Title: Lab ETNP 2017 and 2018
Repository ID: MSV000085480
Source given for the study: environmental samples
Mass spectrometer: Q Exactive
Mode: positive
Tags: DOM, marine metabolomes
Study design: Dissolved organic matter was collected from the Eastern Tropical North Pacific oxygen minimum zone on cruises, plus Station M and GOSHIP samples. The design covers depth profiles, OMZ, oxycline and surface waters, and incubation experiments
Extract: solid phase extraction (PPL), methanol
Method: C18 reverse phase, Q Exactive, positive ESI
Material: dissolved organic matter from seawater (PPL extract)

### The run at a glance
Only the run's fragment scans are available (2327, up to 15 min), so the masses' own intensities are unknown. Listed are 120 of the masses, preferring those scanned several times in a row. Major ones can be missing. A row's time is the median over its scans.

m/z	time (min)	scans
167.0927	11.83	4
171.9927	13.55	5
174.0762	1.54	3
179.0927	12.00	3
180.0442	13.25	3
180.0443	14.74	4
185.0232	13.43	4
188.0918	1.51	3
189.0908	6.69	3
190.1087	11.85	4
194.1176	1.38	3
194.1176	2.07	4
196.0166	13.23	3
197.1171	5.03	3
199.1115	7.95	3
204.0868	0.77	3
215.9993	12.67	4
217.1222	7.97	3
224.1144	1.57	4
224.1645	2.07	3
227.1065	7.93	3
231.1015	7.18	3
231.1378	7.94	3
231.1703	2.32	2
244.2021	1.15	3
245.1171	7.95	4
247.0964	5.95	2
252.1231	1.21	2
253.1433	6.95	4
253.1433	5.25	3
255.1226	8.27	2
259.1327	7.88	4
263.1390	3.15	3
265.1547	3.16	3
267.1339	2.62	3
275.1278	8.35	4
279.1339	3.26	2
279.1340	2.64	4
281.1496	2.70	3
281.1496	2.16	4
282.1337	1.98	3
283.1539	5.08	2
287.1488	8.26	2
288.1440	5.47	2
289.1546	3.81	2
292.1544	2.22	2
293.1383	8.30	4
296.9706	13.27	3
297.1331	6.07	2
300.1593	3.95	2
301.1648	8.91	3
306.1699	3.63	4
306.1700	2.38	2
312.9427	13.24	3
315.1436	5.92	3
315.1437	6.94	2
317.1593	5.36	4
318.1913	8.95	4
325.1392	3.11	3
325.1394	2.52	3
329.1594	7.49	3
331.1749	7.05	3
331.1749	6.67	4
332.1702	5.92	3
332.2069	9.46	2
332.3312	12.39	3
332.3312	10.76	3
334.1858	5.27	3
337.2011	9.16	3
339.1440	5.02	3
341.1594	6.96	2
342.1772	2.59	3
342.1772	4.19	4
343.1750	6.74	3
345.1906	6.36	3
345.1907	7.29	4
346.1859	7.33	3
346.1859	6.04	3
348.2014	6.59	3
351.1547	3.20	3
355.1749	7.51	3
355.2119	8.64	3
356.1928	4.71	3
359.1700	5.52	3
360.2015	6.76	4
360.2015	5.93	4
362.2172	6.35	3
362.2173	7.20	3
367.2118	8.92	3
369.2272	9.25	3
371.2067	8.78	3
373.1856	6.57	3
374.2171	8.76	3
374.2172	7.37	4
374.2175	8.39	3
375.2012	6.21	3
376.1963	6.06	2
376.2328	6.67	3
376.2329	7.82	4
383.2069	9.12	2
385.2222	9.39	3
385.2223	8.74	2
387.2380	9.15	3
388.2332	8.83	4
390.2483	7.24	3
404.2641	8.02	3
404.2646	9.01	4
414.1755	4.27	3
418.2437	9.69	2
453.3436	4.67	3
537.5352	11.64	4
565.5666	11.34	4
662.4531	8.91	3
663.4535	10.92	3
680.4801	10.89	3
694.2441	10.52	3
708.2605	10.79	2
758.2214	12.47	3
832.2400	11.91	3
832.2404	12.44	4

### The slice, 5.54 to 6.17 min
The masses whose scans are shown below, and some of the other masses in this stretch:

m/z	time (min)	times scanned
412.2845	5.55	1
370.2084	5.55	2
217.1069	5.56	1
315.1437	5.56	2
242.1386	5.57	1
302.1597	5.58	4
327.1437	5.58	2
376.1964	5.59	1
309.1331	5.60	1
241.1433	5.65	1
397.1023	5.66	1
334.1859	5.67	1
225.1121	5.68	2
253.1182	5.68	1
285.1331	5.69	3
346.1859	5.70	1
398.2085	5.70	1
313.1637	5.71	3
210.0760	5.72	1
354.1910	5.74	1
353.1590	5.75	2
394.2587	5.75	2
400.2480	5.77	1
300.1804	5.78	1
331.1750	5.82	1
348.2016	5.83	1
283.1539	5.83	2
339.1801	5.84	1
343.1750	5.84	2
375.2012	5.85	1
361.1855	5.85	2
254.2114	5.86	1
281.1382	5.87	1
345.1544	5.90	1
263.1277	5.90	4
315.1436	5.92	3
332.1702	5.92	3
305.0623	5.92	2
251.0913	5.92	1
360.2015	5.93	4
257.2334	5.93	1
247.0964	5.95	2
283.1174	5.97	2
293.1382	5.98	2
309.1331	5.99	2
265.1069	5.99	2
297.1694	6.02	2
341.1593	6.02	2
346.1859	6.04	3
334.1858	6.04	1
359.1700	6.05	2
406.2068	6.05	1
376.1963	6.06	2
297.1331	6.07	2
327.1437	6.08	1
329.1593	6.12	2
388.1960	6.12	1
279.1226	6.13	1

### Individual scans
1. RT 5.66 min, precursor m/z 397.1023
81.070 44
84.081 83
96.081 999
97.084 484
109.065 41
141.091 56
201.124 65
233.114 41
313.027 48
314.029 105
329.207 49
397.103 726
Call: By mass alone: 141.091 C8H13O2+, 96.081 C6H10N+, 84.081 C5H10N+. Formula: undetermined. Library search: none.

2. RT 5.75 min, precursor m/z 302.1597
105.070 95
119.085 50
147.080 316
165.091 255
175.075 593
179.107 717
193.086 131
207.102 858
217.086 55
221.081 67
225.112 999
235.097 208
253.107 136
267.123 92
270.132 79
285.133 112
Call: C14H24NO6+; most likely C14H20O6 as [M+NH4]+. No structure assigned.
Peaks: 105.070 C8H9+ | 119.085 C9H11+ | 147.080 C10H11O+ | 165.091 C10H13O2+ | 175.075 C11H11O2+ | 179.107 C11H15O2+ | 193.086 C11H13O3+ | 207.102 C12H15O3+ | 217.086 C13H13O3+ | 221.081 C12H13O4+ | 225.112 C12H17O4+ (C2H7NO2 lost) | 235.097 C13H15O4+ | 253.107 C13H17O5+ | 267.123 C14H19O5+ (H2O + NH3 lost) | 285.133 C14H21O6+ (NH3 lost)

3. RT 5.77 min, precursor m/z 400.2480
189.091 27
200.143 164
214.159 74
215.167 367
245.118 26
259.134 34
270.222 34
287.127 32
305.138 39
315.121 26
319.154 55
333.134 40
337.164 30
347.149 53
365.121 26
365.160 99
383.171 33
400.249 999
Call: Best ion formula, uncertain: C24H34NO4+.
Peaks: 189.091 C12H13O2+ | 200.143 C14H18N+ | 214.159 C15H20N+ | 215.167 C15H21N+• | 245.118 C15H17O3+ | 259.134 C16H19O3+ | 270.222 C19H28N+ | 287.127 C17H19O4+ | 400.249 C24H34NO4+ (precursor)

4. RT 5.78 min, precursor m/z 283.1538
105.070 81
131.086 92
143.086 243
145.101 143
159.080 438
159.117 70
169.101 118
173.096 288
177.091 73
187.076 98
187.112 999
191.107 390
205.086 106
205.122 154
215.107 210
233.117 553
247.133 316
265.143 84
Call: C15H23O5+; most likely C15H22O5 as [M+H]+. No structure assigned.
Peaks: 105.070 C8H9+ | 131.086 C10H11+ | 143.086 C11H11+ | 145.101 C11H13+ | 159.117 C12H15+ | 169.101 C13H13+ | 173.096 C12H13O+ | 177.091 C11H13O2+ | 187.076 C12H11O2+ | 187.112 C13H15O+ | 191.107 C12H15O2+ (C3H8O3 lost) | 205.086 C12H13O3+ | 205.122 C13H17O2+ (C2H6O3 lost) | 215.107 C14H15O2+ | 233.117 C14H17O3+ | 247.133 C15H19O3+ (2 H2O lost) | 265.143 C15H21O4+ (H2O lost)

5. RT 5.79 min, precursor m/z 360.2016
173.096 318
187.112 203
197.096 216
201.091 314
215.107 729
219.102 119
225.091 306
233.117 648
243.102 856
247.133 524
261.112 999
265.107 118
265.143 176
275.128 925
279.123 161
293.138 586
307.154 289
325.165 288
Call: C17H30NO7+; most likely C17H26O7 as [M+NH4]+. No structure assigned.
Peaks: 173.096 C12H13O+ | 187.112 C13H15O+ | 197.096 C14H13O+ | 215.107 C14H15O2+ | 233.117 C14H17O3+ | 243.102 C15H15O3+ | 247.133 C15H19O3+ | 261.112 C15H17O4+ | 265.107 C14H17O5+ | 265.143 C15H21O4+ | 275.128 C16H19O4+ | 279.123 C15H19O5+ | 293.138 C16H21O5+ | 307.154 C17H23O5+ (2 H2O + NH3 lost) | 325.165 C17H25O6+ (H2O + NH3 lost)

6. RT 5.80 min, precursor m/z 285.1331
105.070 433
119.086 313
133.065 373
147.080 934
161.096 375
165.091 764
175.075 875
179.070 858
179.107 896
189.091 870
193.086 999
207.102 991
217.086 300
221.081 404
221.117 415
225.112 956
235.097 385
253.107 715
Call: C14H21O6+; most likely C14H20O6 as [M+H]+. No structure assigned.
Peaks: 105.070 C8H9+ | 119.086 C9H11+ | 133.065 C9H9O+ | 147.080 C10H11O+ | 161.096 C11H13O+ | 165.091 C10H13O2+ | 175.075 C11H11O2+ | 179.070 C10H11O3+ | 179.107 C11H15O2+ | 189.091 C12H13O2+ | 193.086 C11H13O3+ (C3H8O3 lost) | 207.102 C12H15O3+ (C2H6O3 lost) | 217.086 C13H13O3+ | 221.081 C12H13O4+ | 221.117 C13H17O3+ (CH2O2 + H2O lost) | 225.112 C12H17O4+ (C2H4O2 lost) | 235.097 C13H15O4+ | 253.107 C13H17O5+ (CH4O lost)

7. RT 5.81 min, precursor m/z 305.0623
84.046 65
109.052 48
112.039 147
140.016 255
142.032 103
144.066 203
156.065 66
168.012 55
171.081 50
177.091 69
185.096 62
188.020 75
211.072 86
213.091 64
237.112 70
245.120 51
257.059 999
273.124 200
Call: The ion is C11H17N2O4S2+.
Peaks: 112.039 C5H6NO2+ | 140.016 C6H6NOS+ | 142.032 C6H8NOS+ | 144.066 C6H10NO3+ | 156.065 C7H10NO3+ | 168.012 C7H6NO2S+ | 188.020 C7H10NOS2+ | 211.072 C9H11N2O4+ (C2H6S2 lost) | 257.059 C10H13N2O4S+ (CH4S lost)

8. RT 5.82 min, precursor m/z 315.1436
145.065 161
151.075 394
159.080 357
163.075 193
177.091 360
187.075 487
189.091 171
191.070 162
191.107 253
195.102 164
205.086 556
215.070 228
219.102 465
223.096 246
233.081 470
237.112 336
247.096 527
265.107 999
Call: The ion is C15H23O7+.
Peaks: 145.065 C10H9O+ | 151.075 C9H11O2+ | 159.080 C11H11O+ | 163.075 C10H11O2+ | 177.091 C11H13O2+ | 187.075 C12H11O2+ | 189.091 C12H13O2+ | 191.107 C12H15O2+ | 195.102 C11H15O3+ | 205.086 C12H13O3+ | 215.070 C13H11O3+ | 219.102 C13H15O3+ | 223.096 C12H15O4+ (C3H8O3 lost) | 233.081 C13H13O4+ | 237.112 C13H17O4+ (C2H6O3 lost) | 247.096 C14H15O4+ | 265.107 C14H17O5+

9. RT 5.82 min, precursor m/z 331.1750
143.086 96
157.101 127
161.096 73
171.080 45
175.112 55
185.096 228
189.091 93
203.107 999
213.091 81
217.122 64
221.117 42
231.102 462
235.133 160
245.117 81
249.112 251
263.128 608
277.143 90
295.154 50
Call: C16H27O7+; most likely C16H26O7 as [M+H]+. No structure assigned.
Peaks: 143.086 C11H11+ | 157.101 C12H13+ | 161.096 C11H13O+ | 171.080 C12H11O+ | 175.112 C12H15O+ | 185.096 C13H13O+ | 203.107 C13H15O2+ | 213.091 C14H13O2+ | 217.122 C14H17O2+ | 221.117 C13H17O3+ | 231.102 C14H15O3+ | 235.133 C14H19O3+ | 245.117 C15H17O3+ | 249.112 C14H17O4+ | 263.128 C15H19O4+ | 277.143 C16H21O4+ (3 H2O lost) | 295.154 C16H23O5+ (2 H2O lost)

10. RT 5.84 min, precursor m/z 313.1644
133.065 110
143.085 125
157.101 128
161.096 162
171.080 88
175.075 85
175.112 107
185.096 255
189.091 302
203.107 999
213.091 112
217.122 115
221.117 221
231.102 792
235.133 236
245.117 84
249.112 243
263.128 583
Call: C16H25O6+; most likely C16H24O6 as [M+H]+. No structure assigned.
Peaks: 133.065 C9H9O+ | 143.085 C11H11+ | 157.101 C12H13+ | 161.096 C11H13O+ | 171.080 C12H11O+ | 175.112 C12H15O+ | 185.096 C13H13O+ | 203.107 C13H15O2+ | 213.091 C14H13O2+ | 217.122 C14H17O2+ | 221.117 C13H17O3+ (C3H8O3 lost) | 231.102 C14H15O3+ | 235.133 C14H19O3+ (C2H6O3 lost) | 245.117 C15H17O3+ | 249.112 C14H17O4+ | 263.128 C15H19O4+

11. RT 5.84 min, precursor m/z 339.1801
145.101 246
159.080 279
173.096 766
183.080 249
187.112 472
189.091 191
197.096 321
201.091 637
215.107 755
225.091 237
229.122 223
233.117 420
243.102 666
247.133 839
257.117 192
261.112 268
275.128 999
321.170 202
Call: C18H27O6+; most likely C18H26O6 as [M+H]+. No structure assigned.
Peaks: 145.101 C11H13+ | 159.080 C11H11O+ | 173.096 C12H13O+ | 183.080 C13H11O+ | 187.112 C13H15O+ | 189.091 C12H13O2+ | 225.091 C15H13O2+ | 229.122 C15H17O2+ | 233.117 C14H17O3+ | 243.102 C15H15O3+ | 247.133 C15H19O3+ (C3H8O3 lost) | 257.117 C16H17O3+ | 261.112 C15H17O4+ | 275.128 C16H19O4+ | 321.170 C18H25O5+ (H2O lost)

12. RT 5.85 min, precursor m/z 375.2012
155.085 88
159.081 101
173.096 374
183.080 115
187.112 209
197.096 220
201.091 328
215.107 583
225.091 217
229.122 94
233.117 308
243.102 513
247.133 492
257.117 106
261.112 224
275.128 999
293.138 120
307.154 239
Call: C18H31O8+; most likely C18H30O8 as [M+H]+. No structure assigned.
Peaks: 155.085 C12H11+ | 159.081 C11H11O+ | 173.096 C12H13O+ | 183.080 C13H11O+ | 187.112 C13H15O+ | 197.096 C14H13O+ | 201.091 C13H13O2+ | 229.122 C15H17O2+ | 243.102 C15H15O3+ | 247.133 C15H19O3+ | 257.117 C16H17O3+ | 261.112 C15H17O4+ | 275.128 C16H19O4+ | 293.138 C16H21O5+ | 307.154 C17H23O5+

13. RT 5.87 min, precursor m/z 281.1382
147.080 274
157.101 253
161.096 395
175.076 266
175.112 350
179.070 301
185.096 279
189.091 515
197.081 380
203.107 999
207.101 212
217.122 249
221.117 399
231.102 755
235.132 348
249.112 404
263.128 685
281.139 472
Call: The ion is C15H21O5+.
Peaks: 147.080 C10H11O+ | 157.101 C12H13+ | 161.096 C11H13O+ | 175.076 C11H11O2+ | 175.112 C12H15O+ | 179.070 C10H11O3+ | 185.096 C13H13O+ | 189.091 C12H13O2+ (C3H8O3 lost) | 197.081 C10H13O4+ (C5H8O lost) | 203.107 C13H15O2+ (C2H6O3 lost) | 207.101 C12H15O3+ (C3H6O2 lost) | 217.122 C14H17O2+ (CH2O2 + H2O lost) | 221.117 C13H17O3+ (C2H4O2 lost) | 231.102 C14H15O3+ | 235.132 C14H19O3+ (CH2O2 lost) | 249.112 C14H17O4+ (CH4O lost) | 263.128 C15H19O4+ (H2O lost) | 281.139 C15H21O5+ (precursor)

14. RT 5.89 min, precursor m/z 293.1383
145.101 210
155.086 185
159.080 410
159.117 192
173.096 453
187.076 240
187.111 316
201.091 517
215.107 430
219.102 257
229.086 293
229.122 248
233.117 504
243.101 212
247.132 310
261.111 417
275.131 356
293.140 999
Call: The ion is C16H21O5+.
Peaks: 145.101 C11H13+ | 155.086 C12H11+ | 159.080 C11H11O+ | 159.117 C12H15+ | 173.096 C12H13O+ | 187.076 C12H11O2+ | 187.111 C13H15O+ | 201.091 C13H13O2+ (C3H8O3 lost) | 215.107 C14H15O2+ (C2H6O3 lost) | 219.102 C13H15O3+ (C3H6O2 lost) | 229.086 C14H13O3+ | 229.122 C15H17O2+ (CH2O2 + H2O lost) | 233.117 C14H17O3+ (C2H4O2 lost) | 243.101 C15H15O3+ | 247.132 C15H19O3+ (CH2O2 lost) | 261.111 C15H17O4+ (CH4O lost) | 293.140 C16H21O5+ (precursor)

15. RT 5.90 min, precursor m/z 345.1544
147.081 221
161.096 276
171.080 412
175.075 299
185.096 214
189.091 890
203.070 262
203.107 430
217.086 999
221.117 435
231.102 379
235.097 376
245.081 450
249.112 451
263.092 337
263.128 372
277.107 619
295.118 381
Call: C16H25O8+; most likely C16H24O8 as [M+H]+. No structure assigned. Class: Carboxylic acids and derivatives.
Peaks: 147.081 C10H11O+ | 161.096 C11H13O+ | 171.080 C12H11O+ | 175.075 C11H11O2+ | 185.096 C13H13O+ | 189.091 C12H13O2+ | 203.107 C13H15O2+ | 217.086 C13H13O3+ | 221.117 C13H17O3+ | 231.102 C14H15O3+ | 235.097 C13H15O4+ | 245.081 C14H13O4+ | 249.112 C14H17O4+ | 263.092 C14H15O5+ | 263.128 C15H19O4+ | 277.107 C15H17O5+ | 295.118 C15H19O6+

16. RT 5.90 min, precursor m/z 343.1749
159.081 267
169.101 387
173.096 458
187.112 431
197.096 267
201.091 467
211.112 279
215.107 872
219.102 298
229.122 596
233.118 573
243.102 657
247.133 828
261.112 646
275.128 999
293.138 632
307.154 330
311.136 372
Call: Appears at about the same time as scan 5, and together they fit one molecule, C17H26O7, as [M+NH4]+ there and [M+H]+ here. So this ion is probably C17H27O7+.
Peaks: 159.081 C11H11O+ | 169.101 C13H13+ | 173.096 C12H13O+ | 187.112 C13H15O+ | 197.096 C14H13O+ | 211.112 C15H15O+ | 215.107 C14H15O2+ | 229.122 C15H17O2+ | 233.118 C14H17O3+ | 243.102 C15H15O3+ | 247.133 C15H19O3+ | 261.112 C15H17O4+ | 275.128 C16H19O4+ | 293.138 C16H21O5+ | 307.154 C17H23O5+ (2 H2O lost)

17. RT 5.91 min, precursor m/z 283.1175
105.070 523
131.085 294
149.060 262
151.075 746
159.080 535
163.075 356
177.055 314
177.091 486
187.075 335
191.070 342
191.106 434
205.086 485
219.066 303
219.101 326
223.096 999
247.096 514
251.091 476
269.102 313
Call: The ion is C14H19O6+.
Peaks: 105.070 C8H9+ | 131.085 C10H11+ | 149.060 C9H9O2+ | 151.075 C9H11O2+ | 159.080 C11H11O+ | 163.075 C10H11O2+ | 177.055 C10H9O3+ | 177.091 C11H13O2+ | 187.075 C12H11O2+ | 191.070 C11H11O3+ (C3H8O3 lost) | 191.106 C12H15O2+ (C2H4O4 lost) | 205.086 C12H13O3+ (C2H6O3 lost) | 219.066 C12H11O4+ | 219.101 C13H15O3+ (CH2O2 + H2O lost) | 223.096 C12H15O4+ (C2H4O2 lost) | 247.096 C14H15O4+ (2 H2O lost) | 251.091 C13H15O5+ (CH4O lost) | 269.102 C13H17O6+ (CH2 lost)

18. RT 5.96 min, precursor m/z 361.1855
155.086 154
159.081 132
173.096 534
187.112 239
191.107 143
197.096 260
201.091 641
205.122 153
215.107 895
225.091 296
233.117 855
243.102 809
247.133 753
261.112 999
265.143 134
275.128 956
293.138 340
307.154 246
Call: C17H29O8+; most likely C17H28O8 as [M+H]+. No structure assigned.
Peaks: 155.086 C12H11+ | 159.081 C11H11O+ | 173.096 C12H13O+ | 187.112 C13H15O+ | 191.107 C12H15O2+ | 197.096 C14H13O+ | 215.107 C14H15O2+ | 233.117 C14H17O3+ | 243.102 C15H15O3+ | 247.133 C15H19O3+ | 261.112 C15H17O4+ | 265.143 C15H21O4+ | 275.128 C16H19O4+ | 293.138 C16H21O5+ | 307.154 C17H23O5+ (3 H2O lost)

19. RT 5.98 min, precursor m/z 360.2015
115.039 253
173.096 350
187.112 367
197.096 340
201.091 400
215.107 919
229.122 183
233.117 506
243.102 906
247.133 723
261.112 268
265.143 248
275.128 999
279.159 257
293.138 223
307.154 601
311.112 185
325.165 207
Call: C17H30NO7+; most likely C17H26O7 as [M+NH4]+. No structure assigned.
Peaks: 115.039 C5H7O3+ | 173.096 C12H13O+ | 187.112 C13H15O+ | 197.096 C14H13O+ | 215.107 C14H15O2+ | 229.122 C15H17O2+ | 233.117 C14H17O3+ | 243.102 C15H15O3+ | 247.133 C15H19O3+ | 261.112 C15H17O4+ | 265.143 C15H21O4+ | 275.128 C16H19O4+ | 279.159 C16H23O4+ | 293.138 C16H21O5+ | 307.154 C17H23O5+ (2 H2O + NH3 lost) | 325.165 C17H25O6+ (H2O + NH3 lost)

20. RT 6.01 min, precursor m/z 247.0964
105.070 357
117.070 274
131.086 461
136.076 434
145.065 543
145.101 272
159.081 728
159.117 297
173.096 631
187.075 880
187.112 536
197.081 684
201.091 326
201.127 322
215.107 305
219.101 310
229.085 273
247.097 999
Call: The ion is C14H15O4+.
Peaks: 105.070 C8H9+ | 117.070 C9H9+ | 131.086 C10H11+ | 145.065 C10H9O+ | 145.101 C11H13+ | 159.081 C11H11O+ (C3H4O3 lost) | 159.117 C12H15+ (C2O4 lost) | 173.096 C12H13O+ (C2H2O3 lost) | 187.075 C12H11O2+ (C2H4O2 lost) | 197.081 C10H13O4+ (C4H2 lost) | 201.091 C13H13O2+ (CH2O2 lost) | 219.101 C13H15O3+ (CO lost) | 247.097 C14H15O4+ (precursor)

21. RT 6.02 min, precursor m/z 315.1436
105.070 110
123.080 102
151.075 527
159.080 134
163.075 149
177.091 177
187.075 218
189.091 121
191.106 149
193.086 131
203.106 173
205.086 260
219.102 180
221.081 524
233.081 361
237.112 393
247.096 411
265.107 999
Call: C15H23O7+; most likely C15H22O7 as [M+H]+. No structure assigned.
Peaks: 105.070 C8H9+ | 123.080 C8H11O+ | 151.075 C9H11O2+ | 159.080 C11H11O+ | 163.075 C10H11O2+ | 177.091 C11H13O2+ | 187.075 C12H11O2+ | 189.091 C12H13O2+ | 191.106 C12H15O2+ | 193.086 C11H13O3+ | 203.106 C13H15O2+ | 205.086 C12H13O3+ | 219.102 C13H15O3+ | 221.081 C12H13O4+ | 233.081 C13H13O4+ | 237.112 C13H17O4+ (C2H6O3 lost) | 247.096 C14H15O4+ | 265.107 C14H17O5+

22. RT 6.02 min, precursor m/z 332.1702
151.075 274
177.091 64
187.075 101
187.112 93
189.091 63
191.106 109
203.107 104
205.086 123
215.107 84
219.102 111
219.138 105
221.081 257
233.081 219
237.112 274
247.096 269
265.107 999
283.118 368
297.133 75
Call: Comes out with scan 21, and the two masses fit one molecule, C15H22O7, as [M+H]+ there and [M+NH4]+ here. That would make the ion C15H26NO7+.
Peaks: 151.075 C9H11O2+ | 177.091 C11H13O2+ | 187.075 C12H11O2+ | 187.112 C13H15O+ | 189.091 C12H13O2+ | 191.106 C12H15O2+ | 203.107 C13H15O2+ | 205.086 C12H13O3+ | 215.107 C14H15O2+ | 219.102 C13H15O3+ | 219.138 C14H19O2+ | 221.081 C12H13O4+ | 233.081 C13H13O4+ | 237.112 C13H17O4+ | 247.096 C14H15O4+ | 265.107 C14H17O5+ | 283.118 C14H19O6+ | 297.133 C15H21O6+ (H2O + NH3 lost)

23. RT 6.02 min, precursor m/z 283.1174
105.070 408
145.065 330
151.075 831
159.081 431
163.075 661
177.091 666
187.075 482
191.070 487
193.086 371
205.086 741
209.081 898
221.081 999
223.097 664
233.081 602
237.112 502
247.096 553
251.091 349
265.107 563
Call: The ion is C14H19O6+.
Peaks: 105.070 C8H9+ | 145.065 C10H9O+ | 151.075 C9H11O2+ | 159.081 C11H11O+ | 163.075 C10H11O2+ | 177.091 C11H13O2+ | 187.075 C12H11O2+ | 191.070 C11H11O3+ (C3H8O3 lost) | 193.086 C11H13O3+ (C3H6O3 lost) | 205.086 C12H13O3+ (C2H6O3 lost) | 209.081 C11H13O4+ (C3H6O2 lost) | 221.081 C12H13O4+ (C2H6O2 lost) | 223.097 C12H15O4+ (C2H4O2 lost) | 233.081 C13H13O4+ | 237.112 C13H17O4+ (CH2O2 lost) | 247.096 C14H15O4+ (2 H2O lost) | 251.091 C13H15O5+ (CH4O lost) | 265.107 C14H17O5+ (H2O lost)

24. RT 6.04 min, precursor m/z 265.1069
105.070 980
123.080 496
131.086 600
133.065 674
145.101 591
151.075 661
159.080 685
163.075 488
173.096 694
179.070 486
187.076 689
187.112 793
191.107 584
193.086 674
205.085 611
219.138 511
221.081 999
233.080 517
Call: The ion is C14H17O5+.
Peaks: 105.070 C8H9+ | 123.080 C8H11O+ | 131.086 C10H11+ | 133.065 C9H9O+ | 145.101 C11H13+ | 151.075 C9H11O2+ | 159.080 C11H11O+ | 163.075 C10H11O2+ | 173.096 C12H13O+ (C2H4O4 lost) | 179.070 C10H11O3+ (C4H6O2 lost) | 187.076 C12H11O2+ (C2H6O3 lost) | 187.112 C13H15O+ (CH2O4 lost) | 191.107 C12H15O2+ (C2H2O3 lost) | 193.086 C11H13O3+ (C3H4O2 lost) | 205.085 C12H13O3+ (C2H4O2 lost) | 221.081 C12H13O4+ (C2H4O lost) | 233.080 C13H13O4+ (CH4O lost)

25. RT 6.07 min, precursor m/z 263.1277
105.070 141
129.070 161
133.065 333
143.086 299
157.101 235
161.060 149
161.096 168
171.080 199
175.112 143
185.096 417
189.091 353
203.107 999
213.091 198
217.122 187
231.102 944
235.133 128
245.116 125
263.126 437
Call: The ion is C15H19O4+.
Peaks: 105.070 C8H9+ | 129.070 C10H9+ | 133.065 C9H9O+ | 143.086 C11H11+ | 157.101 C12H13+ | 161.060 C10H9O2+ | 161.096 C11H13O+ | 171.080 C12H11O+ (C3H8O3 lost) | 175.112 C12H15O+ (C3H4O3 lost) | 185.096 C13H13O+ (C2H6O3 lost) | 189.091 C12H13O2+ (C3H6O2 lost) | 203.107 C13H15O2+ (C2H4O2 lost) | 213.091 C14H13O2+ | 217.122 C14H17O2+ (CH2O2 lost) | 231.102 C14H15O3+ (CH4O lost) | 235.133 C14H19O3+ (CO lost) | 263.126 C15H19O4+ (precursor)

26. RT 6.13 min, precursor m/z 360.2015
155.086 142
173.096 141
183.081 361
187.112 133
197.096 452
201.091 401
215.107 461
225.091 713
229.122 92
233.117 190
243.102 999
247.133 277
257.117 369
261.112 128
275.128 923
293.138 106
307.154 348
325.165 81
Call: C17H30NO7+; most likely C17H26O7 as [M+NH4]+. No structure assigned.
Peaks: 155.086 C12H11+ | 173.096 C12H13O+ | 183.081 C13H11O+ | 187.112 C13H15O+ | 197.096 C14H13O+ | 215.107 C14H15O2+ | 229.122 C15H17O2+ | 233.117 C14H17O3+ | 243.102 C15H15O3+ | 247.133 C15H19O3+ | 257.117 C16H17O3+ | 261.112 C15H17O4+ | 275.128 C16H19O4+ | 293.138 C16H21O5+ | 307.154 C17H23O5+ (2 H2O + NH3 lost) | 325.165 C17H25O6+ (H2O + NH3 lost)

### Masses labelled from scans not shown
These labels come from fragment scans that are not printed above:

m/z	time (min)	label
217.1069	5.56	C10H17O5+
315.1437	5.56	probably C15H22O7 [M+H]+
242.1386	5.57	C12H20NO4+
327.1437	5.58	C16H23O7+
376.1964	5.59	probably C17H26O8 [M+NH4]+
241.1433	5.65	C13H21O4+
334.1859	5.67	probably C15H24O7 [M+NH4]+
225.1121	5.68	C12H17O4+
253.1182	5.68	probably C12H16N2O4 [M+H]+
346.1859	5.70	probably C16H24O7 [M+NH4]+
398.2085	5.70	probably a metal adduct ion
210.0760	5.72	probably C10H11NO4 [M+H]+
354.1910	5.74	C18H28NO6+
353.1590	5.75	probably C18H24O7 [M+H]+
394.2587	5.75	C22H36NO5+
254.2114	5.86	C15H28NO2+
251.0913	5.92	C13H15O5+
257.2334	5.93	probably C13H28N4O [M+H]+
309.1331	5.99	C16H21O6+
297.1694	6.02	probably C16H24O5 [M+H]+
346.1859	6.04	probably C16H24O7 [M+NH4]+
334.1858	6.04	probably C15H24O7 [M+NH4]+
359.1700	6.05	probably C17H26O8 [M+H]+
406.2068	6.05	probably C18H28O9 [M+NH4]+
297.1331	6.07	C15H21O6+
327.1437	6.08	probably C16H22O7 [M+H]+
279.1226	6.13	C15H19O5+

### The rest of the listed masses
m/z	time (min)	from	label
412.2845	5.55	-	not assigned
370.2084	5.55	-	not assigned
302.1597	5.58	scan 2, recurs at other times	probably C14H20O6 [M+NH4]+ (perhaps background, or a peak's tail)
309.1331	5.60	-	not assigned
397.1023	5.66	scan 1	not assigned
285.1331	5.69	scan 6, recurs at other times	probably C14H20O6 [M+H]+ (perhaps background, or a peak's tail)
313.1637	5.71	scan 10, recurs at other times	probably C16H24O6 [M+H]+ (perhaps background, or a peak's tail)
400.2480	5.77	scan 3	tentatively C24H34NO4+
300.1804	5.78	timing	probably [M+NH4]+ of the molecule that gives 283.1539 (C15H22O5)
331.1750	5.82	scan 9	probably C16H26O7 [M+H]+
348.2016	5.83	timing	probably [M+NH4]+ of the molecule that gives 331.1750 (C16H26O7)
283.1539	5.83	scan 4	probably C15H22O5 [M+H]+
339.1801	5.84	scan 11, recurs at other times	probably C18H26O6 [M+H]+ (perhaps background, or a peak's tail)
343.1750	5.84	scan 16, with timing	probably [M+H]+ of the molecule that gives 360.2015 (C17H26O7)
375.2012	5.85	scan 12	probably C18H30O8 [M+H]+
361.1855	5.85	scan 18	probably C17H28O8 [M+H]+
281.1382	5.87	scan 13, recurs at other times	C15H21O5+ (perhaps background, or a peak's tail)
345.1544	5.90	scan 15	probably C16H24O8 [M+H]+
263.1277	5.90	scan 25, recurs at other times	C15H19O4+ (perhaps background, or a peak's tail)
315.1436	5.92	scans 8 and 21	probably C15H22O7 [M+H]+
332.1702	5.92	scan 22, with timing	probably [M+NH4]+ of the molecule that gives 315.1436 (C15H22O7)
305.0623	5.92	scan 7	C11H17N2O4S2+
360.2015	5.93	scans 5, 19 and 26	probably C17H26O7 [M+NH4]+
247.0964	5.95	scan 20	C14H15O4+
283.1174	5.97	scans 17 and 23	C14H19O6+
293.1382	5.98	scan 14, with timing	probably [M+H-2H2O]+ of the molecule that gives 346.1859 (C16H24O7)
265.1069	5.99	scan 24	C14H17O5+
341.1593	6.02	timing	probably [M+H-H2O]+ of the molecule that gives 359.1700 (C17H26O8)
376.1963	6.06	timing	probably [M+NH4]+ of the molecule that gives 359.1700 (C17H26O8)
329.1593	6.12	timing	probably [M+H]+ of the molecule that gives 346.1859 (C16H24O7)
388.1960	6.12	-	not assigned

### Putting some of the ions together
- At 5.82 min, 2 masses probably come from one molecule, C16H26O7: 331.1750 [M+H]+ and 348.2016 [M+NH4]+.
- At 5.83 min, 2 masses probably come from one molecule, C15H22O5: 283.1539 [M+H]+ and 300.1804 [M+NH4]+.
- At 5.92 min, 2 masses probably come from one molecule, C15H22O7: 315.1436 [M+H]+ and 332.1702 [M+NH4]+.
- At 5.93 min, 2 masses probably come from one molecule, C17H26O7: 360.2015 [M+NH4]+ and 343.1750 [M+H]+.
- At 6.04 min, 3 masses probably come from one molecule, C16H24O7: 346.1859 [M+NH4]+, 329.1593 [M+H]+ and 293.1382 [M+H-2H2O]+.
- At 6.05 min, 3 masses probably come from one molecule, C17H26O8: 359.1700 [M+H]+, 376.1963 [M+NH4]+ and 341.1593 [M+H-H2O]+.